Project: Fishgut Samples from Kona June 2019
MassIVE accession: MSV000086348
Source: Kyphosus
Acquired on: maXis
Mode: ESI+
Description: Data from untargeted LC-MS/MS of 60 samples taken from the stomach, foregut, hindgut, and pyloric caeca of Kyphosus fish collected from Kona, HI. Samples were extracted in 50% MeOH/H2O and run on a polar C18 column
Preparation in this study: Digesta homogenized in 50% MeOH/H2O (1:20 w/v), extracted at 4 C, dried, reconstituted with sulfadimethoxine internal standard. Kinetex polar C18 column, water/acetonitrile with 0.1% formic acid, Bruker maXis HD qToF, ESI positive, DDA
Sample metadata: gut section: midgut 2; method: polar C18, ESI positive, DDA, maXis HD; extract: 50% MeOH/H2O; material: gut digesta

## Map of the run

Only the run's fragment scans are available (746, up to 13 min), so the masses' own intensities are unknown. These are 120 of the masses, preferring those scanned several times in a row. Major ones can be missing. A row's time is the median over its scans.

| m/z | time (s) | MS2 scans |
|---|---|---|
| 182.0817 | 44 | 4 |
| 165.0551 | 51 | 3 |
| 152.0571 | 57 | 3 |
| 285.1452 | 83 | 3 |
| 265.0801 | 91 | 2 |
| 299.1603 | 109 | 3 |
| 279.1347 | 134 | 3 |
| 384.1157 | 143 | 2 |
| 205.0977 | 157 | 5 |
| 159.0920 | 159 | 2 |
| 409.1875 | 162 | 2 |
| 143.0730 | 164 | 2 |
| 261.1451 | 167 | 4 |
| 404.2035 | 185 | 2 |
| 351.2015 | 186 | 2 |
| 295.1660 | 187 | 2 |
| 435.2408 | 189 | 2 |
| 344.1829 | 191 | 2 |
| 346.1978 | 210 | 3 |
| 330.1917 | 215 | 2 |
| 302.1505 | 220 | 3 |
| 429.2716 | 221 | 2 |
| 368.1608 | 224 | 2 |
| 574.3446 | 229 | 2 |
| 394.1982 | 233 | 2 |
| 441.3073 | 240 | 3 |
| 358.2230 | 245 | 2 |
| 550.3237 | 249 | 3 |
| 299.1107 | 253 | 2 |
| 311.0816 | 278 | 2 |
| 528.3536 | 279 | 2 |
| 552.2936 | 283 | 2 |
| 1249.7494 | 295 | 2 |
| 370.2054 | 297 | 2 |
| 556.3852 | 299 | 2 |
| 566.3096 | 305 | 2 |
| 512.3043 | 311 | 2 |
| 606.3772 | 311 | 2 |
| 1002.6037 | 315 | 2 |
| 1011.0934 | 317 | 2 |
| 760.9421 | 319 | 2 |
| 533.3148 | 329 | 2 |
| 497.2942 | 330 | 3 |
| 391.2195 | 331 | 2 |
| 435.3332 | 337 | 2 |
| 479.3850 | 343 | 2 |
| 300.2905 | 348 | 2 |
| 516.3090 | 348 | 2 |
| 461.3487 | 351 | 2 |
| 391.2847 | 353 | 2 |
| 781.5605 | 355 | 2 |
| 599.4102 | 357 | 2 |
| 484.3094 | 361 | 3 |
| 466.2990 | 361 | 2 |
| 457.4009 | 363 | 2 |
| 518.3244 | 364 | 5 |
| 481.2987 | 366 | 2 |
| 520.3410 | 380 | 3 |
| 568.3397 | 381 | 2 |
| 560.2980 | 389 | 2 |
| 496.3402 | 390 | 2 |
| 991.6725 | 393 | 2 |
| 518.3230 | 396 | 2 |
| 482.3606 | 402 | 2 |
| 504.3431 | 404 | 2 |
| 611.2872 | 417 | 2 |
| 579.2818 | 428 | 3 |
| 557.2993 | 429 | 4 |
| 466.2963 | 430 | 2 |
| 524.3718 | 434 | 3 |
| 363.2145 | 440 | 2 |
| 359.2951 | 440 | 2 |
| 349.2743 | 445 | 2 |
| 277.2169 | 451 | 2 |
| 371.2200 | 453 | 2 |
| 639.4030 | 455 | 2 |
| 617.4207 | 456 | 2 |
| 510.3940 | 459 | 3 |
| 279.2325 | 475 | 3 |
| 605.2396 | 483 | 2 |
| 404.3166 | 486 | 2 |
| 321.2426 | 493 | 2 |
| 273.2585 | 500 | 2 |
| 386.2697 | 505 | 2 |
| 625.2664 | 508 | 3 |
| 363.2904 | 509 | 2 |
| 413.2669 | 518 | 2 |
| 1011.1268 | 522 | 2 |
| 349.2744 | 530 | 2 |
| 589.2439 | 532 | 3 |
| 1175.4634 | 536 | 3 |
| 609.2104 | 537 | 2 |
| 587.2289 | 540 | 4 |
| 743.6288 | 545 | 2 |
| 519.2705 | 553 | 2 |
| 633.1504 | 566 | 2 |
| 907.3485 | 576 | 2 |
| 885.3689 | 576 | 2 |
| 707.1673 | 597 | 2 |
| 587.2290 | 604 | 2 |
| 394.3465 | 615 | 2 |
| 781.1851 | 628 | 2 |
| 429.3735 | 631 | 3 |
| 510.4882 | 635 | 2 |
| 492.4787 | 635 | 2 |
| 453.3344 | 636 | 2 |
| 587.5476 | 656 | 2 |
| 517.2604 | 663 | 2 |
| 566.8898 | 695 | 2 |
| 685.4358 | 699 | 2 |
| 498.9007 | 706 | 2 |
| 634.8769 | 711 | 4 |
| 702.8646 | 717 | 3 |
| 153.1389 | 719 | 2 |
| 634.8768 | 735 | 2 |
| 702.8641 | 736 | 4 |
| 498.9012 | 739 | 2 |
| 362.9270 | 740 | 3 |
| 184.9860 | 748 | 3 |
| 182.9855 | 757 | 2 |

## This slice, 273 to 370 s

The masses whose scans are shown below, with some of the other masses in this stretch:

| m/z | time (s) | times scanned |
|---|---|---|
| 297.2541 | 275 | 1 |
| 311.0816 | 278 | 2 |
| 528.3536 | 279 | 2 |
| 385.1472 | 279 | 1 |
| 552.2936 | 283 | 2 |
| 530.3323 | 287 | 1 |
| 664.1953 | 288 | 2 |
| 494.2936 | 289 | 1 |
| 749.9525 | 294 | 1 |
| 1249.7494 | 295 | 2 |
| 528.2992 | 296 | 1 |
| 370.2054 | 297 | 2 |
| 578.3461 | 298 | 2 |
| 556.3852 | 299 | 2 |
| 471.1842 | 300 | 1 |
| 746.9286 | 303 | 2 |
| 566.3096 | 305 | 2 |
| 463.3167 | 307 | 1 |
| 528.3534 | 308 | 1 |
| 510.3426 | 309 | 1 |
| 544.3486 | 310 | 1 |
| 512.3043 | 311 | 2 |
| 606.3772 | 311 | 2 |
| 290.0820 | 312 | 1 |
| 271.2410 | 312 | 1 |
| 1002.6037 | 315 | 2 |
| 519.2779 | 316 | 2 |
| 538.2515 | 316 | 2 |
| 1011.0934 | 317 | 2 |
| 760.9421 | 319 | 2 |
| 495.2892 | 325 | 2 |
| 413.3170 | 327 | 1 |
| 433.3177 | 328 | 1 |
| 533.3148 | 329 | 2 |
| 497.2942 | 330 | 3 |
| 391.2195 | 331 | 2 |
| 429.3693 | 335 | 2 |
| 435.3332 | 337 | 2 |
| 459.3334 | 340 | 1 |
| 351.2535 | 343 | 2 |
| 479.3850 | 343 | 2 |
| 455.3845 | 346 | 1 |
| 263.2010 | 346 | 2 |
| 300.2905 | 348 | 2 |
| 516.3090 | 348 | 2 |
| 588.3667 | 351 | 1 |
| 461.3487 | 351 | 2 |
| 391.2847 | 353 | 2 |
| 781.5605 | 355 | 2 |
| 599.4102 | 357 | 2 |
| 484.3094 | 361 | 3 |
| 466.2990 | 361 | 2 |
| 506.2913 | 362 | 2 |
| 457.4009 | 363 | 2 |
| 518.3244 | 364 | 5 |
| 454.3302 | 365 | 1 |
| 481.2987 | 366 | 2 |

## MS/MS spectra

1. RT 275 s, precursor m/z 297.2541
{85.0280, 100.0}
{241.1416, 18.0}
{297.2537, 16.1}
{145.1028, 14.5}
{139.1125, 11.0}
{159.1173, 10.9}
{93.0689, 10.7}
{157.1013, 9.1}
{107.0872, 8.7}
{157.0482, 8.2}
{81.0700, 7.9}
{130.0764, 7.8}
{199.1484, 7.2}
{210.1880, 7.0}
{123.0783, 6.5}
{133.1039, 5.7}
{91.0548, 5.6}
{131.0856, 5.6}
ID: Tentative formulas, best first: C17H33N2O2+, score 0.22. By mass alone: 139.1125 C9H15O+, 91.0548 C7H7+, 85.0280 C4H5O2+, 81.0700 C6H9+.

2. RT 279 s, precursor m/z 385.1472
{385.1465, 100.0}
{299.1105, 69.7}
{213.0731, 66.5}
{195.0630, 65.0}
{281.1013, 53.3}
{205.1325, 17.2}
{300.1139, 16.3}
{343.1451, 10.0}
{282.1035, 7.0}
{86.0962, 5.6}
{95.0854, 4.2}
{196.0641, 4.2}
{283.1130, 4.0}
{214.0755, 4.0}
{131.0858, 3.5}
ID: [M+Na]+ of C16H26O9, probably CC(O)CC(=O)OC(C)CC(=O)OC(C)CC(=O)OC(C)CC(=O)O. Estimated probability 0.77. Likely class: Carboxylic acids and derivatives.
Possible structures for C16H26O9 [M+Na]+ (probability): CC(O)CC(=O)OC(C)CC(=O)OC(C)CC(=O)OC(C)CC(=O)O, p=0.77; not listed, p=0.23
Peaks: 385.1465 = precursor; 299.1105 = C12H20NaO7+ (loss of C4H6O2); 213.0731 = C8H14NaO5+; 195.0630 = C8H12NaO4+; 131.0858 = C10H11+; 95.0854 = C7H11+

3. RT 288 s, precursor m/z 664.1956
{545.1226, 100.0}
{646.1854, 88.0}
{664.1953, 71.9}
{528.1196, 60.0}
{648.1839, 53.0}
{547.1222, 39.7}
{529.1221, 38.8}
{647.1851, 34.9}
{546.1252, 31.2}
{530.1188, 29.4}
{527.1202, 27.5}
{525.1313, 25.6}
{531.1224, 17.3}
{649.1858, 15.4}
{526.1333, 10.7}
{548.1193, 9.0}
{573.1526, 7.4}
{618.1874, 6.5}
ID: Tentative formulas, best first: C33H34N3O10S+, score 0.17. Losses from the precursor: H2O to 646.1854.

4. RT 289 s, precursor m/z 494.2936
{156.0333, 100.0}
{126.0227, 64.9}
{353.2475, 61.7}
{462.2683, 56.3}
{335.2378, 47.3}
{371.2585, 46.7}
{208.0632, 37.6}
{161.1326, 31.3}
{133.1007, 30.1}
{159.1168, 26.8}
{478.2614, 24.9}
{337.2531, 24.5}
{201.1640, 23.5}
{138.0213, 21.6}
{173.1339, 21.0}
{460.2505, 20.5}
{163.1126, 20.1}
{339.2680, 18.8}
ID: Ion formula probably C27H44NO5S+. Another ion of the same compound would help confirm this. Estimated probability 0.89.
Peaks: 478.2614 = C26H40NO5S+ (loss of CH4); 462.2683 = C26H40NO4S+ (loss of CH4O); 460.2505 = C26H38NO4S+; 371.2585 = C24H35O3+; 353.2475 = C24H33O2+; 339.2680 = C24H35O+; 337.2531 = C24H33O+; 335.2378 = C24H31O+; 208.0632 = C7H14NO4S+; 201.1640 = C15H21+; 163.1126 = C11H15O+; 161.1326 = C12H17+; 159.1168 = C12H15+; 156.0333 = C3H10NO4S+; 138.0213 = C3H8NO3S+; 133.1007 = C10H13+; 126.0227 = C2H8NO3S+

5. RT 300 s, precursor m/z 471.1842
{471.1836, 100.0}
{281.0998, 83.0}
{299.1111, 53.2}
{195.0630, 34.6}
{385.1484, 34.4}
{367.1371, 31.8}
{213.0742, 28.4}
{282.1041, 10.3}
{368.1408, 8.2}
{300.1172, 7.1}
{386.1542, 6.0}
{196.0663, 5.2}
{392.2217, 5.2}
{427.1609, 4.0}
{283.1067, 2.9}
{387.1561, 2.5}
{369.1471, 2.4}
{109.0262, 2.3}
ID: [M+Na]+ of C20H32O11, probably CC(O)CC(=O)OC(C)CC(=O)OC(C)CC(=O)OC(C)CC(=O)OC(C)CC(=O)O. Estimated probability 0.77. Likely class: Carboxylic acids and derivatives.
Possible structures for C20H32O11 [M+Na]+ (probability): CC(O)CC(=O)OC(C)CC(=O)OC(C)CC(=O)OC(C)CC(=O)OC(C)CC(=O)O, p=0.77; not listed, p=0.23
Peaks: 471.1836 = precursor; 367.1371 = C16H24NaO8+; 299.1111 = C12H20NaO7+; 281.0998 = C12H18NaO6+; 213.0742 = C8H14NaO5+; 195.0630 = C8H12NaO4+

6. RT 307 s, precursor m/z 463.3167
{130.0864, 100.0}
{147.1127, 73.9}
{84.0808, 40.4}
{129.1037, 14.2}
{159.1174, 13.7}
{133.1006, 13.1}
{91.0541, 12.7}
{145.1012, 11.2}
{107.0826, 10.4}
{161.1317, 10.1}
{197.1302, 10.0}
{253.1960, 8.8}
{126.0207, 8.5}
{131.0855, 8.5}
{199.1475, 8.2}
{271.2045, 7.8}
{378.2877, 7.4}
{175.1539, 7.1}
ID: Ion formula probably C26H43N2O5+. Estimated probability 0.80.
Peaks: 253.1960 = C19H25+; 199.1475 = C15H19+; 159.1174 = C12H15+; 147.1127 = C6H15N2O2+; 145.1012 = C11H13+; 133.1006 = C10H13+; 131.0855 = C10H11+; 130.0864 = C6H12NO2+; 107.0826 = C3H11N2O2+; 91.0541 = C7H7+; 84.0808 = C5H10N+

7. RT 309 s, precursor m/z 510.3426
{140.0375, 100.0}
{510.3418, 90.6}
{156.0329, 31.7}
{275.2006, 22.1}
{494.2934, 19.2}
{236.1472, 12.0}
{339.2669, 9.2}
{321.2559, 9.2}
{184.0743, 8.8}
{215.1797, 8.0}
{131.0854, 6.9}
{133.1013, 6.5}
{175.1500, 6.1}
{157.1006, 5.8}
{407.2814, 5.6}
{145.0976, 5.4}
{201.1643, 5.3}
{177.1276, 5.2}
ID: By mass alone: 145.0976 C6H13N2O2+, 133.1013 C10H13+, 131.0854 C10H11+.

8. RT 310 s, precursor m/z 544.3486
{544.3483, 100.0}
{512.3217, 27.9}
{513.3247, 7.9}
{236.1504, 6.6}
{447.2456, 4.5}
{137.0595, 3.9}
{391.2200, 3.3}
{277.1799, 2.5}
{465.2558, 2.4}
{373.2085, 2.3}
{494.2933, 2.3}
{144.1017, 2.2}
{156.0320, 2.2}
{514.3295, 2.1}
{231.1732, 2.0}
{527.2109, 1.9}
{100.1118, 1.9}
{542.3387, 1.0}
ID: Losses from the precursor: CH4O to 512.3217. By mass alone: 100.1118 C6H14N+.

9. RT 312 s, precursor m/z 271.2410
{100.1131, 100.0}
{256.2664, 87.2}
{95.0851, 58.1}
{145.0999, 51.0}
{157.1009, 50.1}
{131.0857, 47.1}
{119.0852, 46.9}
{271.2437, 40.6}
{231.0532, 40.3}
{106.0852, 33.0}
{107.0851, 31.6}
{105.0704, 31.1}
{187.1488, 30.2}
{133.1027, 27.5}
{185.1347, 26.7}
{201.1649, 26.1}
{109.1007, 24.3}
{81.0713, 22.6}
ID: By mass alone: 157.1009 C12H13+, 131.0857 C10H11+, 119.0852 C9H11+, 109.1007 C8H13+, 107.0851 C8H11+, 105.0704 C8H9+, 95.0851 C7H11+.

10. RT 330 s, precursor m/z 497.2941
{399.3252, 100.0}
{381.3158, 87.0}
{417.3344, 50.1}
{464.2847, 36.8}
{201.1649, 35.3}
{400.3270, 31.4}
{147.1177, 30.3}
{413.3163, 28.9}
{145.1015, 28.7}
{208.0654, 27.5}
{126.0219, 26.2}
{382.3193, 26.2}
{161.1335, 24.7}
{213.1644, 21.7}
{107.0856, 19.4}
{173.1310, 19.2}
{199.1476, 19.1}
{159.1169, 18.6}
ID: 5b-Cyprinol sulfate, CC(CCCC(CO)COS(=O)(=O)O)C1CCC2C3C(O)CC4CC(O)CCC4(C)C3CC(O)C12C or a close isomer (C27H48O8S, [M+H-2H2O]+).

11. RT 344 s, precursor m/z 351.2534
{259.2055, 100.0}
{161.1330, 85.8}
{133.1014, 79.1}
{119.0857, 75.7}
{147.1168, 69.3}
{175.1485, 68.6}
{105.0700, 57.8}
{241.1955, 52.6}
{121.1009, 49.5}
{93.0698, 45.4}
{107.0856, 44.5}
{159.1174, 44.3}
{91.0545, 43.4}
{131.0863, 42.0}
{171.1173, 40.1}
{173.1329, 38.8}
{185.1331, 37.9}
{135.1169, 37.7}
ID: Likely formula C21H34O4 ([M+H]+, ion C21H35O4+). Estimated probability 0.92.
Peaks: 259.2055 = C18H27O+ (loss of C3H8O3); 241.1955 = C18H25+; 185.1331 = C14H17+; 175.1485 = C13H19+; 173.1329 = C13H17+; 171.1173 = C13H15+; 161.1330 = C12H17+; 159.1174 = C12H15+; 147.1168 = C11H15+; 135.1169 = C10H15+; 133.1014 = C10H13+; 131.0863 = C10H11+; 121.1009 = C9H13+; 119.0857 = C9H11+; 107.0856 = C8H11+; 105.0700 = C8H9+; 93.0698 = C7H9+; 91.0545 = C7H7+

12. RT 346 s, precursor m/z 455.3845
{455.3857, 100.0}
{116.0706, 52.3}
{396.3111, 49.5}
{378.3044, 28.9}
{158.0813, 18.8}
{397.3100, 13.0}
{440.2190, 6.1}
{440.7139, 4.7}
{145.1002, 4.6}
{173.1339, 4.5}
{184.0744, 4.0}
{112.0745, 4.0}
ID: Losses from the precursor: C3H9N to 396.3111. By mass alone: 116.0706 C5H10NO2+.

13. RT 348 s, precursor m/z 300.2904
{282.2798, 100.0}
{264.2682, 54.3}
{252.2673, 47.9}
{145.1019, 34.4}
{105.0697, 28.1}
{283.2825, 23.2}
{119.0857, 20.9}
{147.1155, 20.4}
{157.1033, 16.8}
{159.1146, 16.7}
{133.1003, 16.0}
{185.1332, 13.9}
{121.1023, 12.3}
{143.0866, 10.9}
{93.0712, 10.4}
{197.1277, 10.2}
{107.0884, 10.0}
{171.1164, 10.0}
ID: A weak lead: SPB 18:1;O2, C18H37NO2, [M+H]+.

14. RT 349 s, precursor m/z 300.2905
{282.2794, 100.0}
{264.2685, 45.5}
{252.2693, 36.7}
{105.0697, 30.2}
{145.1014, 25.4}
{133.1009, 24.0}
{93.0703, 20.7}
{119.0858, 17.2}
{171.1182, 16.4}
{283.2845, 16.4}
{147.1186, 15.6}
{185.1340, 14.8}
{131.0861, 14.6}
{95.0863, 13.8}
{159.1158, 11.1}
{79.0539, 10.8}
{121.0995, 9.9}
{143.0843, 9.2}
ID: Ion formula C18H38NO2+; adduct and structure open. Estimated probability 1.00.
Peaks: 282.2794 = C18H36NO+ (loss of H2O); 264.2685 = C18H34N+ (loss of 2 H2O); 252.2693 = C17H34N+ (loss of CH4O2); 133.1009 = C10H13+; 119.0858 = C9H11+; 105.0697 = C8H9+; 95.0863 = C7H11+; 93.0703 = C7H9+; 79.0539 = C6H7+

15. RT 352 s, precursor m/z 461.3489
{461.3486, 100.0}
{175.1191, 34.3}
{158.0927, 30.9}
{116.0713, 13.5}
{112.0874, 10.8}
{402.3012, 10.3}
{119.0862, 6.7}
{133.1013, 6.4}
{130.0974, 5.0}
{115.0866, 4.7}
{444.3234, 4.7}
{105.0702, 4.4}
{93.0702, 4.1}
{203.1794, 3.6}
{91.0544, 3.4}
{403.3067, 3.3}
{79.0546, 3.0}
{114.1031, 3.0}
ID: [M+H]+ of FA 20:4 amide of arginine, C26H44N4O3; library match, given at the level the spectrum supports. Class: N-acyl amide.
Peaks: 461.3486 = precursor; 444.3234 = C26H42N3O3+ (loss of NH3); 402.3012 = C25H40NO3+ (loss of CH5N3); 203.1794 = C15H23+; 175.1191 = C6H15N4O2+; 158.0927 = C6H12N3O2+; 133.1013 = C10H13+; 130.0974 = C5H12N3O+; 119.0862 = C9H11+; 116.0713 = C5H10NO2+; 115.0866 = C5H11N2O+; 114.1031 = C5H12N3+; 112.0874 = C5H10N3+; 105.0702 = C8H9+; 93.0702 = C7H9+; 91.0544 = C7H7+; 79.0546 = C6H7+

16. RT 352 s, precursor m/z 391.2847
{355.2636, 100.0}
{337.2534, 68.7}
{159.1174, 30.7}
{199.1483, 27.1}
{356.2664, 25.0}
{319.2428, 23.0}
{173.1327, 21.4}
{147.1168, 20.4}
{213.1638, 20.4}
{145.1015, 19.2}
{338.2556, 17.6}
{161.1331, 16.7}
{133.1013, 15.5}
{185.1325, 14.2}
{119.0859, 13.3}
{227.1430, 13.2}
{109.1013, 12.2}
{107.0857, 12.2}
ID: Ion formula C24H39O4+; adduct and structure open. Estimated probability 1.00. Likely class: Steroids and steroid derivatives. Possibly formed in the source.
Peaks: 355.2636 = C24H35O2+ (loss of 2 H2O); 337.2534 = C24H33O+ (loss of 3 H2O); 319.2428 = C24H31+; 213.1638 = C16H21+; 199.1483 = C15H19+; 185.1325 = C14H17+; 173.1327 = C13H17+; 161.1331 = C12H17+; 159.1174 = C12H15+; 147.1168 = C11H15+; 145.1015 = C11H13+; 133.1013 = C10H13+; 119.0859 = C9H11+; 109.1013 = C8H13+; 107.0857 = C8H11+

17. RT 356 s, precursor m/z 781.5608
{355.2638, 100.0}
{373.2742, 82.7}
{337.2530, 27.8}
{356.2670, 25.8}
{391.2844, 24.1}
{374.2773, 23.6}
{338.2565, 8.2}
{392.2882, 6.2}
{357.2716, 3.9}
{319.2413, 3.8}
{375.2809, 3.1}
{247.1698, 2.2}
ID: Ion formula C48H77O8+; adduct and structure open. Estimated probability 1.00. Likely class: Steroids and steroid derivatives.
Peaks: 391.2844 = C24H39O4+; 373.2742 = C24H37O3+; 355.2638 = C24H35O2+; 337.2530 = C24H33O+

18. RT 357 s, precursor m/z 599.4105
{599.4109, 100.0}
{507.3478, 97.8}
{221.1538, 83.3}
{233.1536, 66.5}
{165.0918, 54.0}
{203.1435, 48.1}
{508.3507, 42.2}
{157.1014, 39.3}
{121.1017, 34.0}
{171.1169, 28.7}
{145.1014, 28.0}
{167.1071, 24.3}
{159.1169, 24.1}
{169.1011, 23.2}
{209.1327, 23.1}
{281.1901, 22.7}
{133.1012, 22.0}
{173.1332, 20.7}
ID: Ion formula C40H55O4+; adduct and structure open. Estimated probability 0.99. Likely class: Prenol lipids.
Peaks: 599.4109 = precursor; 507.3478 = C33H47O4+ (loss of C7H8); 281.1901 = C20H25O+; 233.1536 = C15H21O2+; 221.1538 = C14H21O2+; 209.1327 = C16H17+; 203.1435 = C14H19O+; 173.1332 = C13H17+; 171.1169 = C13H15+; 169.1011 = C13H13+; 167.1071 = C10H15O2+; 165.0918 = C10H13O2+; 159.1169 = C12H15+; 157.1014 = C12H13+; 145.1014 = C11H13+; 133.1012 = C10H13+; 121.1017 = C9H13+

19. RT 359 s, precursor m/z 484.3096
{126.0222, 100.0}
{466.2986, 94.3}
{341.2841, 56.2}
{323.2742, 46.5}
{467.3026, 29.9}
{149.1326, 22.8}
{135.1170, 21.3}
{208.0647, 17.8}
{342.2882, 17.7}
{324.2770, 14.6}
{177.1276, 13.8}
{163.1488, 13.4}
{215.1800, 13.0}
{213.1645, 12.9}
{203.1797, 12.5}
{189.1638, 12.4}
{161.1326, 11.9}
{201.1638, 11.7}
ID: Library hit: Taurolithocholic acid; C26H45NO5S; [M+H]+; CC(CCC(=O)NCCS(=O)(=O)O)C1CCC2C3CCC4CC(O)CCC4(C)C3CCC12C. Belongs to Lipids and lipid-like molecules / Steroids and steroid derivatives.
Peaks: 466.2986 = C26H44NO4S+ (loss of H2O); 341.2841 = C24H37O+; 323.2742 = C24H35+; 215.1800 = C16H23+; 213.1645 = C16H21+; 208.0647 = C7H14NO4S+ from *C(C)CCC(=O)NCCS(=O)(=O)O; 203.1797 = C15H23+; 201.1638 = C15H21+; 189.1638 = C14H21+; 177.1276 = C12H17O+; 163.1488 = C12H19+; 161.1326 = C12H17+; 149.1326 = C11H17+; 135.1170 = C10H15+; 126.0222 = C2H8NO3S+

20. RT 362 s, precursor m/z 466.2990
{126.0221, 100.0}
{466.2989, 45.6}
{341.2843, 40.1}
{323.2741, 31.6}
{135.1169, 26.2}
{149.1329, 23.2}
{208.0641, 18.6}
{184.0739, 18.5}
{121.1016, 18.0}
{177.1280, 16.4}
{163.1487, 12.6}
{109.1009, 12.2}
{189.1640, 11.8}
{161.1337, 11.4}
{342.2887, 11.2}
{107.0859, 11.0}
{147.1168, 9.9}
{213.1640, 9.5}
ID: Elutes with scan 19, and the two masses fit one molecule, C26H45NO5S, as [M+H]+ there and [M+H-H2O]+ here. That would make the ion C26H44NO4S+.
Peaks: 466.2989 = precursor; 341.2843 = C24H37O+; 323.2741 = C24H35+; 213.1640 = C16H21+; 208.0641 = C7H14NO4S+; 189.1640 = C14H21+; 177.1280 = C12H17O+; 163.1487 = C12H19+; 161.1337 = C12H17+; 149.1329 = C11H17+; 147.1168 = C11H15+; 135.1169 = C10H15+; 126.0221 = C2H8NO3S+; 121.1016 = C9H13+; 109.1009 = C8H13+; 107.0859 = C8H11+

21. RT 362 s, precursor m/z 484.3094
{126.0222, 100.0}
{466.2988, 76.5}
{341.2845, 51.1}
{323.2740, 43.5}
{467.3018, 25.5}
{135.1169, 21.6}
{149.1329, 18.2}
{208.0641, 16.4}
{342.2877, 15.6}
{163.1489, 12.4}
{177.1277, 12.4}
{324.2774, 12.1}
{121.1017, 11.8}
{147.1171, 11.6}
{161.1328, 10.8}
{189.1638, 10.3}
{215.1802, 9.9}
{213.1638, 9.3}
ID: Putatively Taurolithocholic acid (C26H45NO5S, [M+H]+): CC(CCC(=O)NCCS(=O)(=O)O)C1CCC2C3CCC4CC(O)CCC4(C)C3CCC12C. Class: Lipids and lipid-like molecules > Steroids and steroid derivatives.
Peaks: 466.2988 = C26H44NO4S+ (loss of H2O); 341.2845 = C24H37O+; 323.2740 = C24H35+; 215.1802 = C16H23+; 213.1638 = C16H21+; 208.0641 = C7H14NO4S+ from *C(C)CCC(=O)NCCS(=O)(=O)O; 189.1638 = C14H21+; 177.1277 = C12H17O+; 163.1489 = C12H19+; 161.1328 = C12H17+; 149.1329 = C11H17+; 147.1171 = C11H15+; 135.1169 = C10H15+; 126.0222 = C2H8NO3S+; 121.1017 = C9H13+

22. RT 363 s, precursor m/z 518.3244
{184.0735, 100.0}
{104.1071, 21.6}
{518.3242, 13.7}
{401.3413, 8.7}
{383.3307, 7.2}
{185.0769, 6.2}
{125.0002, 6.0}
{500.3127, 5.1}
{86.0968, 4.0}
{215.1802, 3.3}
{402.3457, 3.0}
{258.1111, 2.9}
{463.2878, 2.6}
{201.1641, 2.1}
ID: Level 3: LPC 18:3 | C26H48NO7P | [M+H]+.
Peaks: 518.3242 = precursor; 500.3127 = C26H47NO6P+ (loss of H2O); 184.0735 = C5H15NO4P+; 125.0002 = C2H6O4P+; 104.1071 = C5H14NO+; 86.0968 = C5H12N+

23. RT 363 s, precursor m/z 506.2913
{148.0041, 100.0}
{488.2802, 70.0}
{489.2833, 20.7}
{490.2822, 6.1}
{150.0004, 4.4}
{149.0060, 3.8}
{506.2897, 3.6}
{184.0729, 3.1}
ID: Comes out with scan 19, and the two masses fit one molecule, C26H45NO5S, as [M+H]+ there and [M+Na]+ here. The ion is then C26H45NNaO5S+.
Possible structures for C26H45NO5S [M+Na]+ (probability): CC(CCC(=O)NCCS(=O)(=O)O)C1CCC2C3C(O)CC4CCCCC4(C)C3CCC12C, p=0.08; CC(CCC(=O)NCCS(=O)(=O)O)C1CCC2C3CCC4CC(O)CCC4(C)C3CC(C)C12, p=0.04; not listed, p=0.88
Peaks: 506.2897 = precursor; 488.2802 = C26H43NNaO4S+ (loss of H2O); 150.0004 = C7H4NOS+

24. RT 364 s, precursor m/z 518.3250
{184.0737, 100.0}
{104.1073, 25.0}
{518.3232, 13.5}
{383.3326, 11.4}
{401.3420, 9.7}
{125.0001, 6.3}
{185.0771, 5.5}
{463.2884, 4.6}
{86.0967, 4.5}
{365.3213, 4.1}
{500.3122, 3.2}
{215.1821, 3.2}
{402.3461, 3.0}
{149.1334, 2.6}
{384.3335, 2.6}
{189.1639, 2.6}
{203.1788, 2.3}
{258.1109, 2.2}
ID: LPC 18:3, C26H48NO7P, [M+H]+; lysophosphatidylcholine by its class-specific fragments.
Peaks: 518.3232 = precursor; 184.0737 = C5H15NO4P+; 125.0001 = C2H6O4P+; 104.1073 = C5H14NO+; 86.0967 = C5H12N+

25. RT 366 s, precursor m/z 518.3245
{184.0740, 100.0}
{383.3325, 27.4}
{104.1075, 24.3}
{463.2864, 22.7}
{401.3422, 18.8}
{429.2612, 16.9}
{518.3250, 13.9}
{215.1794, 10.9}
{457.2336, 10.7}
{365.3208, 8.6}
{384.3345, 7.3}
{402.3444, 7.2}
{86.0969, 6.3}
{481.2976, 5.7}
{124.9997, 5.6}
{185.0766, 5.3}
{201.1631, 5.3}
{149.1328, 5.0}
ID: Likely formula C26H48NO7P ([M+H]+, ion C26H49NO7P+). Estimated probability 0.98. Likely class: Glycerophospholipids.
Peaks: 463.2864 = C26H42NO4P+•; 215.1794 = C16H23+; 201.1631 = C15H21+; 184.0740 = C5H15NO4P+; 149.1328 = C11H17+; 124.9997 = C2H6O4P+; 104.1075 = C5H14NO+; 86.0969 = C5H12N+

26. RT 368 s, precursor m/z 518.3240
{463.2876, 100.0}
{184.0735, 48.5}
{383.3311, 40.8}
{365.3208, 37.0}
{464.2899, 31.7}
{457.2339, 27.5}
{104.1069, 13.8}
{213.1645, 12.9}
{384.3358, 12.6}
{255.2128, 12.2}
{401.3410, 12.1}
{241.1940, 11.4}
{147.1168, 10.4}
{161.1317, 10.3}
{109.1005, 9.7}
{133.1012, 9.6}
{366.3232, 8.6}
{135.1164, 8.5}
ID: Ion formula probably C26H49NO7P+. Estimated probability 0.61. Likely class: Glycerophospholipids.
Peaks: 463.2876 = C26H42NO4P+•; 213.1645 = C16H21+; 184.0735 = C5H15NO4P+; 147.1168 = C11H15+; 135.1164 = C10H15+; 133.1012 = C10H13+; 109.1005 = C8H13+; 104.1069 = C5H14NO+

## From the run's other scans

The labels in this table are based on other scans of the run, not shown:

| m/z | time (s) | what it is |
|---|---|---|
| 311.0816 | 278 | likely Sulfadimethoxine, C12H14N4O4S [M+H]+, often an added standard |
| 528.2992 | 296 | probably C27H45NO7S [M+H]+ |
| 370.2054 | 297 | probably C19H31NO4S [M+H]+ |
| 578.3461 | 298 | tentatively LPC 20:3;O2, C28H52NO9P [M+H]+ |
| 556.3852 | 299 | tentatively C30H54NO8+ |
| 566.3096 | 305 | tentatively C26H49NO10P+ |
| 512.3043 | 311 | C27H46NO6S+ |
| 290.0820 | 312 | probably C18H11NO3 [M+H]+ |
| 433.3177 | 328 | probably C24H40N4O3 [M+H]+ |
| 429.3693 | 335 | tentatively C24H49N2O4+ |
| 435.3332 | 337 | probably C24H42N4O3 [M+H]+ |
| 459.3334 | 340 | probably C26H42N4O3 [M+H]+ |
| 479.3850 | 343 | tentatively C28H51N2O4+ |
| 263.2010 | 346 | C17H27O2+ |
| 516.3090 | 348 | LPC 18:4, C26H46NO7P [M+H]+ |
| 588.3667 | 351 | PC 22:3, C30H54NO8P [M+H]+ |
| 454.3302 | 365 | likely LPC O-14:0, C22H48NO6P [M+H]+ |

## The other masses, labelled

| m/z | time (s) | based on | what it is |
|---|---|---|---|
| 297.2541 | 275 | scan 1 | unknown |
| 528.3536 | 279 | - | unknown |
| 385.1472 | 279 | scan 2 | likely CC(O)CC(=O)OC(C)CC(=O)OC(C)CC(=O)OC(C)CC(=O)O, C16H26O9 [M+Na]+ |
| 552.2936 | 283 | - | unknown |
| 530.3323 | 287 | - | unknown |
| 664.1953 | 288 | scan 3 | unknown |
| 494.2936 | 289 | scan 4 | tentatively C27H44NO5S+ |
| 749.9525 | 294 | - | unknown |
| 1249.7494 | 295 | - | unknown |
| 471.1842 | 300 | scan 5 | likely CC(O)CC(=O)OC(C)CC(=O)OC(C)CC(=O)OC(C)CC(=O)OC(C)CC(=O)O, C20H32O11 [M+Na]+ |
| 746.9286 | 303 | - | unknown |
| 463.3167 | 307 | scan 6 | tentatively C26H43N2O5+ |
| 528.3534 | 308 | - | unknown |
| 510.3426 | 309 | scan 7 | unknown |
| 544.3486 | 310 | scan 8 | unknown |
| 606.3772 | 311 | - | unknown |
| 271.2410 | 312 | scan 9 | unknown |
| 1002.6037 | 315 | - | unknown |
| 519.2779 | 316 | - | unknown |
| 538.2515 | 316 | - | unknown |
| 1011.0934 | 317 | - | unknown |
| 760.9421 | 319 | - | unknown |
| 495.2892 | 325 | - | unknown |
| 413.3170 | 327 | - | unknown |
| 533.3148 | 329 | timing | probably [M+H]+ of the molecule that gives 497.2942 (likely 5b-Cyprinol sulfate or an isomer) |
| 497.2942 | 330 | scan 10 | likely 5b-Cyprinol sulfate or an isomer, C27H48O8S [M+H-2H2O]+ |
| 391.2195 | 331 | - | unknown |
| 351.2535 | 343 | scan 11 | probably C21H34O4 [M+H]+ |
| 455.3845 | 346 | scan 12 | unknown |
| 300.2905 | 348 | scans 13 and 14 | tentatively SPB 18:1;O2, C18H37NO2 [M+H]+ |
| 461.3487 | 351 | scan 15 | putatively FA 20:4 amide of arginine, C26H44N4O3 [M+H]+ |
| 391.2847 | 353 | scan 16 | C24H39O4+ |
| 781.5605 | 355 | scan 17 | C48H77O8+ |
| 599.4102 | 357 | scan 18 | C40H55O4+ |
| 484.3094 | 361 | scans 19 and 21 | putatively Taurolithocholic acid, C26H45NO5S [M+H]+ |
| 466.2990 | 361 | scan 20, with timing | probably [M+H-H2O]+ of the molecule that gives 484.3094 (putatively Taurolithocholic acid) |
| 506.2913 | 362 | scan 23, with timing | probably [M+Na]+ of the molecule that gives 484.3094 (putatively Taurolithocholic acid) |
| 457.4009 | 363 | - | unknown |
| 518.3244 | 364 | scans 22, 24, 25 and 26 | LPC 18:3, C26H48NO7P [M+H]+ |
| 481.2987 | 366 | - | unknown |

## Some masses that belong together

- At 330 s, 2 masses probably come from one molecule, likely 5b-Cyprinol sulfate or an isomer (C27H48O8S): 497.2942 [M+H-2H2O]+ and 533.3148 [M+H]+.
- At 361 s, 3 masses probably come from one molecule, putatively Taurolithocholic acid (C26H45NO5S): 484.3094 [M+H]+, 506.2913 [M+Na]+ and 466.2990 [M+H-H2O]+.